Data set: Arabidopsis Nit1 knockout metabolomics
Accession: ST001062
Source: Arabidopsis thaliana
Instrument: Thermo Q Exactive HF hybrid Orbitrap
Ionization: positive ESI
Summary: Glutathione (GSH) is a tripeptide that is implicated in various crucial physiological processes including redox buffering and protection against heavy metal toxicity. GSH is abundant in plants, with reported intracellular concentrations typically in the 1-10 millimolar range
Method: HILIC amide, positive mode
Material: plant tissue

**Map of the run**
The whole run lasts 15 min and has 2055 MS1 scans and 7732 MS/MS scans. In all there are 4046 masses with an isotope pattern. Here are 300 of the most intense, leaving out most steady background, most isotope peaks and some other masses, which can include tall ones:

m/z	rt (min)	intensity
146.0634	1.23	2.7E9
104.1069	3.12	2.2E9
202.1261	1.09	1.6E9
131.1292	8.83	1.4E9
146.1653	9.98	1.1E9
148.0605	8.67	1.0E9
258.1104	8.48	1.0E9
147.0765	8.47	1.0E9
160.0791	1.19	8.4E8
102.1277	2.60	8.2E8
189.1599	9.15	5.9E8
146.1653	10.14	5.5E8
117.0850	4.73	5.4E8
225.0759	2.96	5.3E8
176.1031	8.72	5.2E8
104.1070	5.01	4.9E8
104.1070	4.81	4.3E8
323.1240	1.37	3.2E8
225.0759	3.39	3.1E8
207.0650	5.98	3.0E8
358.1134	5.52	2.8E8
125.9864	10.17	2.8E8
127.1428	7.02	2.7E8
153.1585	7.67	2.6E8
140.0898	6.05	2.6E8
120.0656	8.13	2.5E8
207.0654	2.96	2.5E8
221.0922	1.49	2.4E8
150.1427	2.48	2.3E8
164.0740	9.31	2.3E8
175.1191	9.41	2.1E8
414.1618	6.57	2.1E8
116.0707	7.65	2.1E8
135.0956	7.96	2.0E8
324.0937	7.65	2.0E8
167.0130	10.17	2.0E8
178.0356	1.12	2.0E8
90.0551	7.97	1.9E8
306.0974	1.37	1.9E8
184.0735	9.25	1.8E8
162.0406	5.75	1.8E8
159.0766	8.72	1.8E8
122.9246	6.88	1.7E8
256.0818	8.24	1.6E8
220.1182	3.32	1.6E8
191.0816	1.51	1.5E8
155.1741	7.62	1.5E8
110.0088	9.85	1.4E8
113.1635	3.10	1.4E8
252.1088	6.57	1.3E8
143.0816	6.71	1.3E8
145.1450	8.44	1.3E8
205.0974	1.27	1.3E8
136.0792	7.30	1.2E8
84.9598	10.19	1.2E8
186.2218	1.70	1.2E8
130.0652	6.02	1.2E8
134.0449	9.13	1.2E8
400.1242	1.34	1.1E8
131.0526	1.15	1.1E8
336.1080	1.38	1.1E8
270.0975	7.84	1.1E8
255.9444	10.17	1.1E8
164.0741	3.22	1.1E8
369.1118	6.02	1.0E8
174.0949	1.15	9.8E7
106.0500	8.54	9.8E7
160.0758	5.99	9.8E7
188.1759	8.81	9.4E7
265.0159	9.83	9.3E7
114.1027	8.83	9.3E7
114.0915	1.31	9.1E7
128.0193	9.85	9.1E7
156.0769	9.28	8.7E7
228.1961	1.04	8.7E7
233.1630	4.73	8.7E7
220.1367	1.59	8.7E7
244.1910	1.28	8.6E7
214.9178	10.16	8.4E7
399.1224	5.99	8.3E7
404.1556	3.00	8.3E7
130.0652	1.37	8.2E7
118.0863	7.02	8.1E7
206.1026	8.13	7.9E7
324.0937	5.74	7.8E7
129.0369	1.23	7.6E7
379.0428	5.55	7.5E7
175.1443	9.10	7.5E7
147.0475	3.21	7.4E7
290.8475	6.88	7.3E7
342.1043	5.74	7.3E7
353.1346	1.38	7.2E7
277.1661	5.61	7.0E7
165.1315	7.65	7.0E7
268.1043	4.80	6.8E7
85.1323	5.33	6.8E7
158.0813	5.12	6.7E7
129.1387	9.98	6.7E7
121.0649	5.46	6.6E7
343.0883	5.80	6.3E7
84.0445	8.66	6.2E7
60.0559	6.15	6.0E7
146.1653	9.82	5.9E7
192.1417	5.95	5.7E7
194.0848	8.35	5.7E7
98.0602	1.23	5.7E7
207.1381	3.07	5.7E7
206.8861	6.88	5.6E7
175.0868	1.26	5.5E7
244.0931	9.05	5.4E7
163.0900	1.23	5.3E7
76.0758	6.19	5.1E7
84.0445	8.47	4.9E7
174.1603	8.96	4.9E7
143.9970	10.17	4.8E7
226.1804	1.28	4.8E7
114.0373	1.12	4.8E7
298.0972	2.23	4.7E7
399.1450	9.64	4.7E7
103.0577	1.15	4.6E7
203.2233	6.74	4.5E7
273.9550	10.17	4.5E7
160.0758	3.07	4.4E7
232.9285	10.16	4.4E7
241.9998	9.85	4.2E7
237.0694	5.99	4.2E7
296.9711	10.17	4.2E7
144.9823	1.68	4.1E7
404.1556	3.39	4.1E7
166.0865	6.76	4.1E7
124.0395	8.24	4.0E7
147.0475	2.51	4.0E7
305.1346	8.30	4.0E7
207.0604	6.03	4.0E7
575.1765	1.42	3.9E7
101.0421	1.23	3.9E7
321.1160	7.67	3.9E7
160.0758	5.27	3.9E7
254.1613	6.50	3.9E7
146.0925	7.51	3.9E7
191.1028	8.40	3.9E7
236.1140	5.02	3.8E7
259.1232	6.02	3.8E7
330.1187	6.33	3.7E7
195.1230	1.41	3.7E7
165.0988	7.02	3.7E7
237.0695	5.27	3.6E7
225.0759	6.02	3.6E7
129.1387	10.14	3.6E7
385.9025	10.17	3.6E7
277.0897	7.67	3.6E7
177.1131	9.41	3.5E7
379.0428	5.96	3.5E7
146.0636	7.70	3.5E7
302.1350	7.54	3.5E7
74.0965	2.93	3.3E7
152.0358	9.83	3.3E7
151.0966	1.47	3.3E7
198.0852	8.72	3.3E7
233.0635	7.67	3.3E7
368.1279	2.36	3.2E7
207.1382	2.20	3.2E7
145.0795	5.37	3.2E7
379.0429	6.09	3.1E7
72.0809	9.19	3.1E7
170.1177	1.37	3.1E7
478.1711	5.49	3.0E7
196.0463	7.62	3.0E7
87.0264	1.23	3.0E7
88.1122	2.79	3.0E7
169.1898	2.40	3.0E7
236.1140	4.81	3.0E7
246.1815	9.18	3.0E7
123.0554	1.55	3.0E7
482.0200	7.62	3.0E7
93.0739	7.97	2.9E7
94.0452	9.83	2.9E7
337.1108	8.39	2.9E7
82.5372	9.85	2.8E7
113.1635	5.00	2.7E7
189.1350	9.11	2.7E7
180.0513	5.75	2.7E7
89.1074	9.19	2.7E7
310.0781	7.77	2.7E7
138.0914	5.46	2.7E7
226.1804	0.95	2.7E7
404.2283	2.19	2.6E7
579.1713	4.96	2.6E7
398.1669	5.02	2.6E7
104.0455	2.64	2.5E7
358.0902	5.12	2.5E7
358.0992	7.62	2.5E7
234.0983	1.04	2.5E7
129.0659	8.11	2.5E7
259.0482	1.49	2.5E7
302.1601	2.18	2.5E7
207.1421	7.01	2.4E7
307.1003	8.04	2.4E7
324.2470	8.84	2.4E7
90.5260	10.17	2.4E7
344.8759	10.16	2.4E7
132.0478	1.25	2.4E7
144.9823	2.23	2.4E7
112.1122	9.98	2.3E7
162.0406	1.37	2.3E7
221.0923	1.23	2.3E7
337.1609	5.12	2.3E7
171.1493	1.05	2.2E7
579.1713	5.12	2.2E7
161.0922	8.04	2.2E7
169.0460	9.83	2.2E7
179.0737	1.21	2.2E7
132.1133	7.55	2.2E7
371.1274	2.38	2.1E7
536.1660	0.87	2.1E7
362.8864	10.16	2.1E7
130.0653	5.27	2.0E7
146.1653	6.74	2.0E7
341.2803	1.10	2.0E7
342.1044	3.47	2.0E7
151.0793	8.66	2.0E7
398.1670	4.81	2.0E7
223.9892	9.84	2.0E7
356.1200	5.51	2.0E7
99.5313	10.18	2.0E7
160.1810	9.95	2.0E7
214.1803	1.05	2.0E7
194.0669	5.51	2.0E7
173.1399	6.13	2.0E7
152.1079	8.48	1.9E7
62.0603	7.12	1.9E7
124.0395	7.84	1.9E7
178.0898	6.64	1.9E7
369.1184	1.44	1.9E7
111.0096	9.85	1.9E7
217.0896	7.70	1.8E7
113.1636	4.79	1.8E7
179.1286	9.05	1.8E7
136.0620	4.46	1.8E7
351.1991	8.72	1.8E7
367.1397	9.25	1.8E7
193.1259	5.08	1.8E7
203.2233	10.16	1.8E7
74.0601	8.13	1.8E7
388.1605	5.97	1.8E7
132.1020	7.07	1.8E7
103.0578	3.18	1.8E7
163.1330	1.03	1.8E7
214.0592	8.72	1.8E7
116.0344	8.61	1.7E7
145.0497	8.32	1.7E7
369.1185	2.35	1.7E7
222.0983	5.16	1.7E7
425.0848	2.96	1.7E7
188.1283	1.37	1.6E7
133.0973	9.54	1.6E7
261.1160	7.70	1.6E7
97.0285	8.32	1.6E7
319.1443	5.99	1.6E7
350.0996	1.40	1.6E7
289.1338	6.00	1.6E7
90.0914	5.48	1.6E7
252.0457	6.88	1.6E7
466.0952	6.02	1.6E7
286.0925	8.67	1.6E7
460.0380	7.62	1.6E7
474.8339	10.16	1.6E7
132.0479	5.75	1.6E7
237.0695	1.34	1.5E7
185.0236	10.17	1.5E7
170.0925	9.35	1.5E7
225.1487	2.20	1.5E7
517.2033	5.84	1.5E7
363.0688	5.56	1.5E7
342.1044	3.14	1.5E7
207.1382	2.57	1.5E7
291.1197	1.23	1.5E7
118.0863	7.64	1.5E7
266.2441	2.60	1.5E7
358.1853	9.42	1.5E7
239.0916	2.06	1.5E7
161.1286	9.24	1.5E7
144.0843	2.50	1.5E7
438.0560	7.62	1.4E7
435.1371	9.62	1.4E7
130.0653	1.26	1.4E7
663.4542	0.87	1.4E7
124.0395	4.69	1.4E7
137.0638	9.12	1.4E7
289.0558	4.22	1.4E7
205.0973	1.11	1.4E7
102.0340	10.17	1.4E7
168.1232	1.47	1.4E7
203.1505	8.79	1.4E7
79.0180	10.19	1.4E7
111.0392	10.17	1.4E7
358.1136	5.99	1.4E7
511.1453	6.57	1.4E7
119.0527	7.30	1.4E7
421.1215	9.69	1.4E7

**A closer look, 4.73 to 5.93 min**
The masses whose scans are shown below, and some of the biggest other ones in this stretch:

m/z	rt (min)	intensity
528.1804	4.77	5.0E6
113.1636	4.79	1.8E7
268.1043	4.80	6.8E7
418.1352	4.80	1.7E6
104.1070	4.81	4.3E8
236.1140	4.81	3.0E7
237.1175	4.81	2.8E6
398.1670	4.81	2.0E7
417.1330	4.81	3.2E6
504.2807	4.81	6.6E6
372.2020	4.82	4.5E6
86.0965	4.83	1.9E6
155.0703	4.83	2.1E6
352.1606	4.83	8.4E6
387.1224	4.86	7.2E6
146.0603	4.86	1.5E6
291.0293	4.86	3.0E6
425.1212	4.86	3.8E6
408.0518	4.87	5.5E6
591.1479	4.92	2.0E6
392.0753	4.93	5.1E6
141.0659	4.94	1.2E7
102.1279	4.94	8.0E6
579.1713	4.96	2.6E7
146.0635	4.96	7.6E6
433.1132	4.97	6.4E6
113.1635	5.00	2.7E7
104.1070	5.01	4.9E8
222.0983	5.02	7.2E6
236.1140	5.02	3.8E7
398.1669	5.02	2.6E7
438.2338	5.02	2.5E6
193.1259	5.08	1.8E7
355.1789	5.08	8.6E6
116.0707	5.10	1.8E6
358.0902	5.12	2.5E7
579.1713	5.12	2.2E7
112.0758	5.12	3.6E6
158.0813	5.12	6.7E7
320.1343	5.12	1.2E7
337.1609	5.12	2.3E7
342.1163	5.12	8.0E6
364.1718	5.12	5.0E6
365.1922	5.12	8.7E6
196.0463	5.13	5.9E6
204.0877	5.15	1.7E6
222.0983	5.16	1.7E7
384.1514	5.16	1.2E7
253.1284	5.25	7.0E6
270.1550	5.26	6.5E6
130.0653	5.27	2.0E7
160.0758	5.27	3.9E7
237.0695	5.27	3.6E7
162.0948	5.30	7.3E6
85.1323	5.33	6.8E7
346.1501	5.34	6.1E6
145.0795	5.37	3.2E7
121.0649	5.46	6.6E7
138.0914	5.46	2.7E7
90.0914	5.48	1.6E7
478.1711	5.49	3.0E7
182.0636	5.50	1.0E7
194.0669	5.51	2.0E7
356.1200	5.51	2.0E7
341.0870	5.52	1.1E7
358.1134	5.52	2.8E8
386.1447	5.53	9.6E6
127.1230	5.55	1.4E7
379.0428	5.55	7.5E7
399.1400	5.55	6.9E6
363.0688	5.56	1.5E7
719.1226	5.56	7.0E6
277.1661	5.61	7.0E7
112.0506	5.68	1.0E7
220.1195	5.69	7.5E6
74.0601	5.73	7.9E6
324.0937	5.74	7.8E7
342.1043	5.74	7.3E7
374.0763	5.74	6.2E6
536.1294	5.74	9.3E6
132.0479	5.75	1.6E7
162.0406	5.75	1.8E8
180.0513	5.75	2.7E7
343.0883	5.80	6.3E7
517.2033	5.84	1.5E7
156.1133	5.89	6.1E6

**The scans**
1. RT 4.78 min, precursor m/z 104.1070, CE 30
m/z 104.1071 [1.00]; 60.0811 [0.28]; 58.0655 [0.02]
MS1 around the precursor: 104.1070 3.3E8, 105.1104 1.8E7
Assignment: [M]+ of C5H14NO: Choline, C[N+](C)(C)CCO. Confidence 0.93. Likely class: Organonitrogen compounds.
Chance of each structure for C5H14NO [M]+: Choline, C[N+](C)(C)CCO 93%; none of these 7%
Annotated peaks: m/z 58.0655 C3H8N+ dimethyliminium; m/z 60.0811 C3H10N+ protonated trimethylamine; m/z 104.1071 precursor

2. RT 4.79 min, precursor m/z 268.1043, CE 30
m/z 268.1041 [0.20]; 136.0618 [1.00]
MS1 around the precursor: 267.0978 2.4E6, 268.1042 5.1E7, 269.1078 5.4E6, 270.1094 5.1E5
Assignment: Tentatively Adenosine, Nc1ncnc2c1ncn2C1OC(CO)C(O)C1O (C10H13N5O4, [M+H]+). This scan alone may not settle the call. Confidence 0.68.
Chance of each structure for C10H13N5O4 [M+H]+: Adenosine, Nc1ncnc2c1ncn2C1OC(CO)C(O)C1O 68%; none of these 32%
Annotated peaks: m/z 136.0618 C5H6N5+ (C5H8O4 lost); m/z 268.1041 precursor

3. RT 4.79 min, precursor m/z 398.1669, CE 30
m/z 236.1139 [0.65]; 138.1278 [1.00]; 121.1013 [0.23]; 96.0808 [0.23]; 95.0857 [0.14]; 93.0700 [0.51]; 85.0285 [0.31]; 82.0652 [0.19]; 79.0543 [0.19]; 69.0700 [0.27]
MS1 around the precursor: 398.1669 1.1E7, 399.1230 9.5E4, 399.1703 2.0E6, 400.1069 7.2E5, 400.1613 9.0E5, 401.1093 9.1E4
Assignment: [M+H]+ of C16H31NO6S2; a weak lead is 8-methylthiooctylglucosinolate, CSCCCCCCCCC(=NO)SC1OC(CO)C(O)C(O)C1O or something close to it. Confidence 0.63.
Chance of each structure for C16H31NO6S2 [M+H]+: 8-methylthiooctylglucosinolate, CSCCCCCCCCC(=NO)SC1OC(CO)C(O)C(O)C1O 32%; none of these 68%
Annotated peaks: m/z 69.0700 C5H9+; m/z 79.0543 C6H7+; m/z 82.0652 C5H8N+; m/z 85.0285 C4H5O2+; m/z 93.0700 C7H9+; m/z 95.0857 C7H11+; m/z 96.0808 C6H10N+; m/z 121.1013 C9H13+; m/z 138.1278 C9H16N+; m/z 236.1139 C10H22NOS2+ (C6H10O5 lost)

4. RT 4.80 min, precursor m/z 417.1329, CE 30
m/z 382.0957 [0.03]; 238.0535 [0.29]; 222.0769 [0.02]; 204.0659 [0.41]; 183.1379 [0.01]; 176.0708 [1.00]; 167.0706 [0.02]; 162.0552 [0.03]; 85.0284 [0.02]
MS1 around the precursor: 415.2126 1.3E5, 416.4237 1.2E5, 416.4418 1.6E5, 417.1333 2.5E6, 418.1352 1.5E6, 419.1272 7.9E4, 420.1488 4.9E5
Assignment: No confident formula. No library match.

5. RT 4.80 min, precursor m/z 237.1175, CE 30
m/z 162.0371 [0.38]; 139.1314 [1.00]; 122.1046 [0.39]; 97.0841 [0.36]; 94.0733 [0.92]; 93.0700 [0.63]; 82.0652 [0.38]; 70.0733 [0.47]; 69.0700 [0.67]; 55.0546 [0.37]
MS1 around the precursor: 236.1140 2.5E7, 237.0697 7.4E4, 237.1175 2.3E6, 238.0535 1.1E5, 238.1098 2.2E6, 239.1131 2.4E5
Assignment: Small ions: 82.0652 C5H8N+, 69.0700 C5H9+, 55.0546 C4H7+. No confident formula. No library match.

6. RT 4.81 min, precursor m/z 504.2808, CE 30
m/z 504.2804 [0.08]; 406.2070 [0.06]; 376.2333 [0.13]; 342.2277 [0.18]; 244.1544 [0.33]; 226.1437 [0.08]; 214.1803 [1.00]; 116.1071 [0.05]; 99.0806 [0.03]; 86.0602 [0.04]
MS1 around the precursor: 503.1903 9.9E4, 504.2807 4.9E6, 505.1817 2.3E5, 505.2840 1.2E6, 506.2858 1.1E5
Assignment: Ion formula probably C24H42NO10+. Confidence 0.75.
Annotated peaks: m/z 116.1071 C6H14NO+; m/z 214.1803 C12H24NO2+; m/z 226.1437 C12H20NO3+; m/z 244.1544 C12H22NO4+; m/z 342.2277 C18H32NO5+ (C6H10O5 lost); m/z 376.2333 C18H34NO7+ (C6H8O3 lost); m/z 406.2070 C18H32NO9+ (C6H10O lost); m/z 504.2804 precursor

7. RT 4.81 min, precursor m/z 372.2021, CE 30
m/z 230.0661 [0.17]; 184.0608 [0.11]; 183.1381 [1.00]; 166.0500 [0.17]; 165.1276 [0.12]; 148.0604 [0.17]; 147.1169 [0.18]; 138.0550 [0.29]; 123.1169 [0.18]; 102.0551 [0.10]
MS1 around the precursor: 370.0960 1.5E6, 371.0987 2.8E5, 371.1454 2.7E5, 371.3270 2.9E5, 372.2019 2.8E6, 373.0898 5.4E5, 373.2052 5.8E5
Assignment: The ion is C18H30NO7+. Confidence 0.95. Likely class: Carboxylic acids and derivatives.
Annotated peaks: m/z 102.0551 C4H8NO2+; m/z 123.1169 C9H15+; m/z 138.0550 C7H8NO2+; m/z 147.1169 C11H15+; m/z 148.0604 C5H10NO4+; m/z 165.1276 C11H17O+; m/z 166.0500 C8H8NO3+; m/z 183.1381 C11H19O2+ (C7H11NO5 lost); m/z 184.0608 C8H10NO4+ (C10H20O3 lost); m/z 230.0661 C9H12NO6+ (C9H18O lost)

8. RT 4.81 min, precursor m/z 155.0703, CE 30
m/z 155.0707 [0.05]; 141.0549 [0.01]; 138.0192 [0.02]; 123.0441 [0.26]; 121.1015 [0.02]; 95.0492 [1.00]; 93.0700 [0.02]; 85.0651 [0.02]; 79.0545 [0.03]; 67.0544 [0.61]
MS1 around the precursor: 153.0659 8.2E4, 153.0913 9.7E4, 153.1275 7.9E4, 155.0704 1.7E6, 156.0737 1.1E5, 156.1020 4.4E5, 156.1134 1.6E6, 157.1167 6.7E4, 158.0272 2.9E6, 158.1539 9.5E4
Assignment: The ion is C8H11O3+. Confidence 1.00.
Annotated peaks: m/z 67.0544 C5H7+ (C3H4O3 lost); m/z 95.0492 C6H7O+ (C2H4O2 lost); m/z 123.0441 C7H7O2+ (CH4O lost); m/z 155.0707 precursor

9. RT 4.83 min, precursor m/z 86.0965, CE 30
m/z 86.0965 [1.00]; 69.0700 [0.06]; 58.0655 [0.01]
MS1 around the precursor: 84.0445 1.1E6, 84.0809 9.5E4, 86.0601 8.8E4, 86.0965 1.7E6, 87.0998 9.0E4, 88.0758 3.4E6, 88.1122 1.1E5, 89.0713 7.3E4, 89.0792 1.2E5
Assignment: C5H12N+; most likely C5H11N as [M+H]+. No structure assigned. Confidence 0.87.
Chance of each structure for C5H11N [M+H]+: Piperidine, C1CCNCC1 32%; none of these 68%
Annotated peaks: m/z 58.0655 C3H8N+ (C2H4 lost); m/z 69.0700 C5H9+ (NH3 lost); m/z 86.0965 precursor

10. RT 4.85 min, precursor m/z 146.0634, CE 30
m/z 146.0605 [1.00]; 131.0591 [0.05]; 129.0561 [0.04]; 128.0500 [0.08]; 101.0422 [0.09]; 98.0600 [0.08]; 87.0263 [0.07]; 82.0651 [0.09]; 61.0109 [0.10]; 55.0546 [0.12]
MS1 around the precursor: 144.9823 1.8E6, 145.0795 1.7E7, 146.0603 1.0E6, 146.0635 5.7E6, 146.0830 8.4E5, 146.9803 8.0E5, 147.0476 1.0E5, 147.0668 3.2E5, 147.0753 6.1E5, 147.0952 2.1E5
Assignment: Precursor loses CH3NO to 101.0422, CH4S to 98.0600. Formula candidates: C6H12NOS+ 0.89. If C6H12NOS+: fragment formulas: 101.0422 C5H9S+, 98.0600 C5H8NO+, 87.0263 C4H7S+, 82.0651 C5H8N+, 61.0109 C2H5S+, 55.0546 C4H7+. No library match.

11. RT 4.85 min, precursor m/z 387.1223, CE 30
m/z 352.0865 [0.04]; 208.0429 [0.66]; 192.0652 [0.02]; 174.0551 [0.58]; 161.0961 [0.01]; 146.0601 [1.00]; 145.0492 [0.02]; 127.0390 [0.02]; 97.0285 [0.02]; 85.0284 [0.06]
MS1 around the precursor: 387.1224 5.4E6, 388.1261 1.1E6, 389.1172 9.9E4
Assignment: C16H23N2O7S+; most likely C16H19NO7S as [M+NH4]+. No structure assigned. Confidence 0.99.
Annotated peaks: m/z 85.0284 C4H5O2+; m/z 146.0601 C9H8NO+; m/z 174.0551 C10H8NO2+; m/z 208.0429 C10H10NO2S+ (C6H13NO5 lost)

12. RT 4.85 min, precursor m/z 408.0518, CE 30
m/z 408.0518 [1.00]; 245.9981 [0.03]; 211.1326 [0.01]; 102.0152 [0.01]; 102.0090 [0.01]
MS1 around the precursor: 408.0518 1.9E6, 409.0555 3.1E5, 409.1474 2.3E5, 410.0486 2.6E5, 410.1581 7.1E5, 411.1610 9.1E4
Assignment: Elutes with scan 11, and together they fit one molecule, C16H19NO7S, as [M+NH4]+ there and [M+K]+ here. The ion is then C16H19KNO7S+.
Annotated peaks: m/z 245.9981 C10H9KNO2S+ (C6H10O5 lost); m/z 408.0518 precursor

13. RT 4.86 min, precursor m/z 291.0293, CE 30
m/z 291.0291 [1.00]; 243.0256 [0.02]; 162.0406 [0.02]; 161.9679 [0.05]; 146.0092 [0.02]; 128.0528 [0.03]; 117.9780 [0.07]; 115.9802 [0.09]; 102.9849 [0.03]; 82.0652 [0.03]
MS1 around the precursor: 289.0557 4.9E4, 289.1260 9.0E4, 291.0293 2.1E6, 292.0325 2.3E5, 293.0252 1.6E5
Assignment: Precursor loses CH4S to 243.0256. Small ions: 82.0652 C5H8N+. No confident formula. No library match.

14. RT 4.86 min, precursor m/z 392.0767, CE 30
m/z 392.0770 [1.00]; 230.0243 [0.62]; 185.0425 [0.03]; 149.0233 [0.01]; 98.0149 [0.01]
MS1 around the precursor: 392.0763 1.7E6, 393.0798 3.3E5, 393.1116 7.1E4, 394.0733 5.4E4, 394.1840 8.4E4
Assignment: C16H19NNaO7S+; most likely C16H19NO7S as [M+Na]+. No structure assigned. This ion alone may not settle the call. Confidence 0.88.
Annotated peaks: m/z 230.0243 C10H9NNaO2S+ (C6H10O5 lost); m/z 392.0770 precursor

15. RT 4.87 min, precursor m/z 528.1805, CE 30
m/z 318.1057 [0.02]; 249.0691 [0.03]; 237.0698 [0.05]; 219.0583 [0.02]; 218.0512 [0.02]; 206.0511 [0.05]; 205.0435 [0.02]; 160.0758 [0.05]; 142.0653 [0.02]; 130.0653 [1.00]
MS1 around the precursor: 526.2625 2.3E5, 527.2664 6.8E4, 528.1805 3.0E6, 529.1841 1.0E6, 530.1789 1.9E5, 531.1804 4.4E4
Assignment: Ion formula probably C26H30N3O7S+. Confidence 0.51.
Annotated peaks: m/z 130.0653 C9H8N+; m/z 160.0758 C10H10NO+

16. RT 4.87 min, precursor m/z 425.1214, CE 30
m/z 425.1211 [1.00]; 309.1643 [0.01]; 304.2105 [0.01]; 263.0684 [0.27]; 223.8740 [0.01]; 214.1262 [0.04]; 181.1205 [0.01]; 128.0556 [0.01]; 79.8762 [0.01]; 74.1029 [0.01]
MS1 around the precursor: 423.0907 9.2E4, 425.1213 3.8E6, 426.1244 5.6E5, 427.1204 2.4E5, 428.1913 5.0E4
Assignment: The ion is C21H22NaO8+. This scan alone may not settle the call. Confidence 0.95.
Annotated peaks: m/z 263.0684 C15H12NaO3+ (C6H10O5 lost); m/z 425.1211 precursor

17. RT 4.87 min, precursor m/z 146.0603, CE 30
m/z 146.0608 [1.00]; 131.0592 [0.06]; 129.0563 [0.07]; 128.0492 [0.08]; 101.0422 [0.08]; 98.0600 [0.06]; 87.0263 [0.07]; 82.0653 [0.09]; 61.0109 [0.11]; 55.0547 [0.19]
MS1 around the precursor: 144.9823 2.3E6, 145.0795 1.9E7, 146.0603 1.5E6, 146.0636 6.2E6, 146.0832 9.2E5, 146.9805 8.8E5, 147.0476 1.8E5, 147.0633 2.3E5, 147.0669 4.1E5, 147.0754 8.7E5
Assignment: Ion formula probably C9H8NO+. May be an in-source fragment. The spectrum may be mixed.

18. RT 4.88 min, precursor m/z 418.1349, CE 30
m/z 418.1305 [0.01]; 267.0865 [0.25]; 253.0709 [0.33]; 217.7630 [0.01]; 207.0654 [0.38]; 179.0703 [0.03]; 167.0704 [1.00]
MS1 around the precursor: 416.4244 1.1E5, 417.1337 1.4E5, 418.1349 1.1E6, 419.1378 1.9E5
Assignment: C17H24NO11+; most likely C17H20O11 as [M+NH4]+. No structure assigned. Confidence 0.85.
Annotated peaks: m/z 167.0704 C9H11O3+; m/z 207.0654 C11H11O4+; m/z 253.0709 C12H13O6+ (C5H11NO5 lost); m/z 267.0865 C13H15O6+ (C4H9NO5 lost); m/z 418.1305 precursor

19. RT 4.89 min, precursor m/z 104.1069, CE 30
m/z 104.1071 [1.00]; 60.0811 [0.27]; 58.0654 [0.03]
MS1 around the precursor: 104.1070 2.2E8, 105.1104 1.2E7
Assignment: [M]+ of C5H14NO: Choline, C[N+](C)(C)CCO. Confidence 0.93.
Chance of each structure for C5H14NO [M]+: Choline, C[N+](C)(C)CCO 93%; none of these 7%
Annotated peaks: m/z 58.0654 C3H8N+ dimethyliminium; m/z 60.0811 C3H10N+ protonated trimethylamine; m/z 104.1071 precursor

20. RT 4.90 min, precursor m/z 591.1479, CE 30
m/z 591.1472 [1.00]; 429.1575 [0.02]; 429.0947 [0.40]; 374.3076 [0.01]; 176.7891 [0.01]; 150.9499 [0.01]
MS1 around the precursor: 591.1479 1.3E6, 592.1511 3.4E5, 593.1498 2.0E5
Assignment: C26H32KO13+; most likely C26H32O13 as [M+K]+. No structure assigned. This ion alone may not settle the call. Confidence 0.93.
Annotated peaks: m/z 429.0947 C20H22KO8+ (C6H10O5 lost); m/z 591.1472 precursor

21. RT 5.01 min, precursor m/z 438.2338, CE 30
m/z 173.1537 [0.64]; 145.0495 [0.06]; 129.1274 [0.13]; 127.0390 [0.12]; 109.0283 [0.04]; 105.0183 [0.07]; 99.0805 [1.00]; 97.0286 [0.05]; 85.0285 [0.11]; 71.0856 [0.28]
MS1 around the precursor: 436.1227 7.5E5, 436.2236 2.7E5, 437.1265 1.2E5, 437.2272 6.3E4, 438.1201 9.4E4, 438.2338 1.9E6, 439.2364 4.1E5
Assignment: C19H36NO10+; most likely C19H32O10 as [M+NH4]+. No structure assigned. Confidence 0.98.
Annotated peaks: m/z 71.0856 C5H11+; m/z 85.0285 C4H5O2+; m/z 97.0286 C5H5O2+; m/z 99.0805 C6H11O+; m/z 105.0183 C3H5O4+; m/z 127.0390 C6H7O3+; m/z 129.1274 C8H17O+; m/z 145.0495 C6H9O4+; m/z 173.1537 C10H21O2+

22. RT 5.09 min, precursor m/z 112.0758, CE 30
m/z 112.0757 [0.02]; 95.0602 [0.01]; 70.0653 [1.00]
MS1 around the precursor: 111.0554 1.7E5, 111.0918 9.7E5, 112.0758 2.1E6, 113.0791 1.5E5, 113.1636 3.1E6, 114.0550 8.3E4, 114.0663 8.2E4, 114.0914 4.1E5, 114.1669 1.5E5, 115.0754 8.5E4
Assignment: The ion is C6H10NO+. Confidence 0.97.
Annotated peaks: m/z 70.0653 C4H8N+ (C2H2O lost); m/z 112.0757 precursor

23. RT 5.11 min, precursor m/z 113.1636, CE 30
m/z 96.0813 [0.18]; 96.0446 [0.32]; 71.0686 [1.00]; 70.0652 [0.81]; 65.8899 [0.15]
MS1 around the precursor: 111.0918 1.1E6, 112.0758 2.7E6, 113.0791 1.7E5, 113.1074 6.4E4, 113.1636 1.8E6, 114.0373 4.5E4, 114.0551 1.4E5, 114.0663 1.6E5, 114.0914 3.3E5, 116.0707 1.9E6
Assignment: No confident formula. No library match.

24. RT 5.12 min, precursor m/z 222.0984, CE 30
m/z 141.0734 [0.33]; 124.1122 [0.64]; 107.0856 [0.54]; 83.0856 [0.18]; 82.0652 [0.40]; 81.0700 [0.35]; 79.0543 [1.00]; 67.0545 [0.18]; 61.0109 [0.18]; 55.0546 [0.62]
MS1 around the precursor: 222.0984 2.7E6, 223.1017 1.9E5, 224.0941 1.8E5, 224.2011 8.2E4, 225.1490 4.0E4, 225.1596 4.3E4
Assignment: Ion formula probably C9H20NOS2+. Confidence 0.59.
Chance of each structure for C9H19NOS2 [M+H]+: N-hydroxy-8-methylsulfanyloctanethioamide, CSCCCCCCCC(S)=NO (in silico) 12%; none of these 88%
Annotated peaks: m/z 55.0546 C4H7+ (C5H13NOS2 lost); m/z 61.0109 C2H5S+ (C7H15NOS lost); m/z 67.0545 C5H7+; m/z 79.0543 C6H7+; m/z 81.0700 C6H9+; m/z 82.0652 C5H8N+; m/z 83.0856 C6H11+ (C3H9NOS2 lost); m/z 107.0856 C8H11+; m/z 124.1122 C8H14N+; m/z 141.0734 C8H13S+

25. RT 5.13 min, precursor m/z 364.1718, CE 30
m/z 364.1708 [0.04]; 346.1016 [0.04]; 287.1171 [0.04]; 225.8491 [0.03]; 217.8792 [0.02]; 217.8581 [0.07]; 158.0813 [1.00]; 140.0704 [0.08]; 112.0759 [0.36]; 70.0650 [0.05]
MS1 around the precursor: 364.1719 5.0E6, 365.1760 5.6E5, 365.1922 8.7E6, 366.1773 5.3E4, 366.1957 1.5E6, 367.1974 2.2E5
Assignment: Formula candidates: C14H26N3O8+ 0.84. The first would be C14H25N3O8 as [M+H]+. If C14H26N3O8+: peaks explained: 158.0813 C7H12NO3+, 140.0704 C7H10NO2+, 112.0759 C6H10NO+, 70.0650 C4H8N+. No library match.

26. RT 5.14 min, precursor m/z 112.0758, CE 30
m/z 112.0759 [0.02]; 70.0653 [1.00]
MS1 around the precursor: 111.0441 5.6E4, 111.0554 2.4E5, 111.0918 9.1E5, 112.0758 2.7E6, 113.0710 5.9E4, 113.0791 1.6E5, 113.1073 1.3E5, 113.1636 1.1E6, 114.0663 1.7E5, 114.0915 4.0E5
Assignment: The ion is C6H10NO+. This scan alone may not settle the call. Confidence 0.95.
Annotated peaks: m/z 70.0653 C4H8N+ (C2H2O lost); m/z 112.0759 precursor

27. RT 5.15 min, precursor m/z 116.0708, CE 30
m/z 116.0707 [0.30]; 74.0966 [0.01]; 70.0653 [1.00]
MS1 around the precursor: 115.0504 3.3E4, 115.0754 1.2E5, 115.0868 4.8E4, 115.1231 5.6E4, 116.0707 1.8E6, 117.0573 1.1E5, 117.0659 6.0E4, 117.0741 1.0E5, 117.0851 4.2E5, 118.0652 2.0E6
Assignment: [M+H]+ of C5H9NO2; a weak lead is Proline, O=C(O)C1CCCN1 or something close to it. Confidence 0.66.
Chance of each structure for C5H9NO2 [M+H]+: Proline, O=C(O)C1CCCN1 45%; none of these 55%
Annotated peaks: m/z 70.0653 C4H8N+ (CH2O2 lost); m/z 116.0707 precursor

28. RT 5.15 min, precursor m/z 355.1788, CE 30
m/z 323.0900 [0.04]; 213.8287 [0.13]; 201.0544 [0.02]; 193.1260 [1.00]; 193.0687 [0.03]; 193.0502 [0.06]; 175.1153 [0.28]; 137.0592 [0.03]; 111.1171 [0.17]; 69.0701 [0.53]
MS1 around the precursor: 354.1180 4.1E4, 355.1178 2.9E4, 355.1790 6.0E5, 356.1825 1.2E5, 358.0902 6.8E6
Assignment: C15H31O7S+; most likely C15H30O7S as [M+H]+. No structure assigned. Confidence 0.80.
Chance of each structure for C15H30O7S [M+H]+: C[S+]([O-])CCCCCCCCOC1OC(CO)C(O)C(O)C1O (in silico) 18%; none of these 82%
Annotated peaks: m/z 69.0701 C5H9+; m/z 111.1171 C8H15+; m/z 175.1153 C9H19OS+ (C6H12O6 lost); m/z 193.1260 C9H21O2S+ (C6H10O5 lost)

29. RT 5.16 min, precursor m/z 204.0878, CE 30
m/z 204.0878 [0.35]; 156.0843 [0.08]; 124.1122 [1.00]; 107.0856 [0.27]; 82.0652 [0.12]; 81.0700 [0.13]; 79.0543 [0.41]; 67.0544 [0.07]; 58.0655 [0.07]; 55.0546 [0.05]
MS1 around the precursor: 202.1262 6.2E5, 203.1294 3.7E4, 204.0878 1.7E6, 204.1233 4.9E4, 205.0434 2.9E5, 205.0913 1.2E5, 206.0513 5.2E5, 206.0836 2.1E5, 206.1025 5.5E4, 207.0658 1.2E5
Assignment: Ion C9H18NS2+; neutral C9H17NS2, RDBE 2; structure open.
Annotated peaks: m/z 55.0546 C4H7+ (C5H11NS2 lost); m/z 58.0655 C3H8N+ (C6H10S2 lost); m/z 67.0544 C5H7+ (C4H11NS2 lost); m/z 79.0543 C6H7+; m/z 81.0700 C6H9+ (C3H9NS2 lost); m/z 82.0652 C5H8N+ (C4H10S2 lost); m/z 107.0856 C8H11+; m/z 124.1122 C8H14N+ (CH4S2 lost); m/z 156.0843 C8H14NS+ (CH4S lost); m/z 204.0878 precursor

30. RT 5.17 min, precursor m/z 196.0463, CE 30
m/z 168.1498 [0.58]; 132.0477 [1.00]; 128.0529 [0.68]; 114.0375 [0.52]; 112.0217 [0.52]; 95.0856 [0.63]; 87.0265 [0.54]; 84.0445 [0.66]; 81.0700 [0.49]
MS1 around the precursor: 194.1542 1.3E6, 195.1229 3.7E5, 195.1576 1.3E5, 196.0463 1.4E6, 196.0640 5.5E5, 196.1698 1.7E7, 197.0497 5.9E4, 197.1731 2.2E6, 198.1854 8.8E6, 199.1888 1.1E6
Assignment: Ion formula probably C6H14NO2S2+. Confidence 0.51. The spectrum may be mixed.
Annotated peaks: m/z 81.0700 C6H9+; m/z 84.0445 C4H6NO+; m/z 87.0265 C4H7S+ (C2H7NO2S lost); m/z 112.0217 C5H6NS+; m/z 114.0375 C5H8NS+; m/z 128.0529 C6H10NS+; m/z 132.0477 C5H10NOS+ (CH4OS lost)

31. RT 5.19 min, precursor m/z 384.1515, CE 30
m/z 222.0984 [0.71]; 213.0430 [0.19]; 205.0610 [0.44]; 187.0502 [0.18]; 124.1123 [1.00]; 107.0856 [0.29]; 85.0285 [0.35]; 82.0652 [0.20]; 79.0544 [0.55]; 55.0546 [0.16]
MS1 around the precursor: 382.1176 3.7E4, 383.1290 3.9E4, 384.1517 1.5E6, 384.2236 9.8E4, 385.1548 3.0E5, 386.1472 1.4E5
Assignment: C15H30NO6S2+; most likely C15H29NO6S2 as [M+H]+. No structure assigned. This scan alone may not settle the call. Confidence 0.90.
Chance of each structure for C15H29NO6S2 [M+H]+: CSCCCCCCCC(=NO)SC1OC(CO)C(O)C(O)C1O 40%; none of these 60%
Annotated peaks: m/z 55.0546 C4H7+; m/z 79.0544 C6H7+; m/z 82.0652 C5H8N+; m/z 85.0285 C4H5O2+; m/z 107.0856 C8H11+; m/z 124.1123 C8H14N+; m/z 213.0430 C6H13O6S+ (C9H17NS lost); m/z 222.0984 C9H20NOS2+ (C6H10O5 lost)

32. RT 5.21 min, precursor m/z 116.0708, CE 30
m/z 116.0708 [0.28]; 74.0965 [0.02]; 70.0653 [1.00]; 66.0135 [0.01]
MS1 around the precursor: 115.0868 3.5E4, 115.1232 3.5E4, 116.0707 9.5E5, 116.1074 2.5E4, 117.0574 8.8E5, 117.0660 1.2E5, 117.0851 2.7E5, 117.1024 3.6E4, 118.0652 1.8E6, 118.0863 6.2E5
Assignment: C5H10NO2+; most likely C5H9NO2 as [M+H]+. No structure assigned. Confidence 0.82.
Chance of each structure for C5H9NO2 [M+H]+: Proline, O=C(O)C1CCCN1 36%; Allylglycine, C=CCC(N)C(=O)O 3%; none of these 61%
Annotated peaks: m/z 70.0653 C4H8N+ (CH2O2 lost); m/z 116.0708 precursor

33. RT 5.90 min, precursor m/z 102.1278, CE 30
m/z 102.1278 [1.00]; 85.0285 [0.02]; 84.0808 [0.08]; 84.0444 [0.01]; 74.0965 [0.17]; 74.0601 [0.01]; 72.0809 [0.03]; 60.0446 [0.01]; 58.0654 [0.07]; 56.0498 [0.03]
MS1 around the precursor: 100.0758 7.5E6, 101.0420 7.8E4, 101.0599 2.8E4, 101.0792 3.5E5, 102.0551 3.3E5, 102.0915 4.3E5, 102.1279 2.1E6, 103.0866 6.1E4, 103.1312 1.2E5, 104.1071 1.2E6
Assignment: Tentatively Triethylamine, CCN(CC)CC (C6H15N, [M+H]+). Confidence 0.52.
Chance of each structure for C6H15N [M+H]+: Triethylamine, CCN(CC)CC 52%; none of these 48%
Annotated peaks: m/z 58.0654 C3H8N+ (C3H8 lost); m/z 72.0809 C4H10N+ (C2H6 lost); m/z 74.0965 C4H12N+ (C2H4 lost); m/z 102.1278 precursor

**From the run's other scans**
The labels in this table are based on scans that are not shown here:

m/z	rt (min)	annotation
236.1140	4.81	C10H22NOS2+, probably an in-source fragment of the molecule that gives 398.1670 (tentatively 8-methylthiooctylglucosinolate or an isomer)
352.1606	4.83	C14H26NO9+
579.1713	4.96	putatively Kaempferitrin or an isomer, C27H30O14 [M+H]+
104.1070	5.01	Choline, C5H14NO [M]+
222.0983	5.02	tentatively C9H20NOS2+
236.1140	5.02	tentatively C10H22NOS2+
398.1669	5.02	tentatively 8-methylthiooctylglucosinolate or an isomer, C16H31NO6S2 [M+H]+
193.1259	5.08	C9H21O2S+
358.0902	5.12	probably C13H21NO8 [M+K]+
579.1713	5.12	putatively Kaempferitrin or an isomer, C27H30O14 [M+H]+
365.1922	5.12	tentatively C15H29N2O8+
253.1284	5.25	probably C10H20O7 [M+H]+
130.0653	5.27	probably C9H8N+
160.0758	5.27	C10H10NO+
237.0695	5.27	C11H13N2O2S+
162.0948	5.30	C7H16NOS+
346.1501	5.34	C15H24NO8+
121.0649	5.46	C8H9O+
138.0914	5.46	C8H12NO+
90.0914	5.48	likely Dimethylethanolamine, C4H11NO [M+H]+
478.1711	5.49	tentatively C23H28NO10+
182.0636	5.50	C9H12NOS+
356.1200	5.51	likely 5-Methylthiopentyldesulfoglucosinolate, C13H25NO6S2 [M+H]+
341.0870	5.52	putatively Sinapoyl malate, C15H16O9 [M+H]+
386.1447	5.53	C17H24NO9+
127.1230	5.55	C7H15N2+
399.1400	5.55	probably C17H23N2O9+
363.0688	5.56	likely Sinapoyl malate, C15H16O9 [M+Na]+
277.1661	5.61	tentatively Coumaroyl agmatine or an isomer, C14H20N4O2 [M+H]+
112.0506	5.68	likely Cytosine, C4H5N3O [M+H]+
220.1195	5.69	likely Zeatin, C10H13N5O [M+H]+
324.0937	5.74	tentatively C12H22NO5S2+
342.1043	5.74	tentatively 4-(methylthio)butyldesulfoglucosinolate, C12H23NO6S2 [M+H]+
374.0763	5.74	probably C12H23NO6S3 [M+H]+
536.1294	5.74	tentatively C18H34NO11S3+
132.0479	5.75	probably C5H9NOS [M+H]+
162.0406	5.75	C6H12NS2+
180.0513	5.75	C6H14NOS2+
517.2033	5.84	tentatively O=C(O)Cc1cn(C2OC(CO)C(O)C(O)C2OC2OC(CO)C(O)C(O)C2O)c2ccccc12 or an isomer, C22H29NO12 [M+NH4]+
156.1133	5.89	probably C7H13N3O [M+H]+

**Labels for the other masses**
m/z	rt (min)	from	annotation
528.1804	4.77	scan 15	tentatively C26H30N3O7S+
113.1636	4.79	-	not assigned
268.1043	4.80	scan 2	tentatively Adenosine, C10H13N5O4 [M+H]+
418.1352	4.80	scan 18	probably C17H20O11 [M+NH4]+
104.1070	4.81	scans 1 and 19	Choline, C5H14NO [M]+
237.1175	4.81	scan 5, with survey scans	probably an isotope peak of 236.1140
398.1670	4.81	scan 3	tentatively 8-methylthiooctylglucosinolate or an isomer, C16H31NO6S2 [M+H]+
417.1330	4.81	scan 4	not assigned
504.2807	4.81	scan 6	tentatively C24H42NO10+
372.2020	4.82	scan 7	C18H30NO7+
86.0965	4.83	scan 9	probably C5H11N [M+H]+
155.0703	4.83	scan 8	C8H11O3+
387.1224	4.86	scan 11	probably C16H19NO7S [M+NH4]+
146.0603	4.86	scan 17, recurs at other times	tentatively C9H8NO+ (the spectrum may be mixed) (perhaps background, or a peak's tail)
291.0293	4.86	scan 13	not assigned
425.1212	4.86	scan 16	probably C21H22NaO8+
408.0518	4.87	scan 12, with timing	probably [M+K]+ of the molecule that gives 387.1224 (C16H19NO7S)
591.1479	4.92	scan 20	probably C26H32O13 [M+K]+
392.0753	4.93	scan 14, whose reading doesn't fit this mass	not assigned
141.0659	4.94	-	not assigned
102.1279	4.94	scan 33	tentatively Triethylamine, C6H15N [M+H]+, usually a lab contaminant
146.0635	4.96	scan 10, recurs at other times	not assigned (perhaps background, or a peak's tail)
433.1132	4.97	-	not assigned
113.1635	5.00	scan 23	not assigned
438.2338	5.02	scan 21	probably C19H32O10 [M+NH4]+
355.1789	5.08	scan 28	probably C15H30O7S [M+H]+
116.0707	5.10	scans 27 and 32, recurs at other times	tentatively Proline or an isomer, C5H9NO2 [M+H]+ (perhaps background, or a peak's tail)
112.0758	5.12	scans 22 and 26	C6H10NO+
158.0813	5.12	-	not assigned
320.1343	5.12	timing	probably [M+H]+ of the molecule that gives 358.0902 (C13H21NO8)
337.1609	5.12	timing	probably [M+NH4]+ of the molecule that gives 358.0902 (C13H21NO8)
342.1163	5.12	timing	probably [M+Na]+ of the molecule that gives 358.0902 (C13H21NO8)
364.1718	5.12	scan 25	not assigned
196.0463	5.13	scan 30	tentatively C6H14NO2S2+ (the spectrum may be mixed)
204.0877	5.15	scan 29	C9H18NS2+
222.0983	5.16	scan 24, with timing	C9H20NOS2+, probably an in-source fragment of the molecule that gives 384.1514 (C15H29NO6S2)
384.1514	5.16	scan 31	probably C15H29NO6S2 [M+H]+
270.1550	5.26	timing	probably [M+NH4]+ of the molecule that gives 253.1284 (C10H20O7)
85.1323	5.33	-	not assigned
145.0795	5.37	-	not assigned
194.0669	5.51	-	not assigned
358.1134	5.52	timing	probably [M+NH4]+ of the molecule that gives 341.0870 (putatively Sinapoyl malate)
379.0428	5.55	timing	probably [M+K]+ of the molecule that gives 363.0688 (likely Sinapoyl malate)
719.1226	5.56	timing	probably [2M+K]+ of the molecule that gives 363.0688 (likely Sinapoyl malate)
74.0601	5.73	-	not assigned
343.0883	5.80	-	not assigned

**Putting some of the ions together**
- At 4.81 min, 2 masses probably come from one molecule, tentatively 8-methylthiooctylglucosinolate or an isomer (C16H31NO6S2): 398.1670 [M+H]+ and 236.1140 fragment.
- At 4.86 min, 2 masses probably come from one molecule, C16H19NO7S: 387.1224 [M+NH4]+ and 408.0518 [M+K]+.
- At 5.12 min, 4 masses probably come from one molecule, C13H21NO8: 358.0902 [M+K]+, 320.1343 [M+H]+, 342.1163 [M+Na]+ and 337.1609 [M+NH4]+.
- At 5.16 min, 2 masses probably come from one molecule, C15H29NO6S2: 384.1514 [M+H]+ and 222.0983 fragment.
- At 5.25 min, 2 masses probably come from one molecule, C10H20O7: 253.1284 [M+H]+ and 270.1550 [M+NH4]+.
- At 5.52 min, 2 masses probably come from one molecule, putatively Sinapoyl malate (C15H16O9): 341.0870 [M+H]+ and 358.1134 [M+NH4]+.
- At 5.56 min, 3 masses probably come from one molecule, likely Sinapoyl malate (C15H16O9): 363.0688 [M+Na]+, 379.0428 [M+K]+ and 719.1226 [2M+K]+.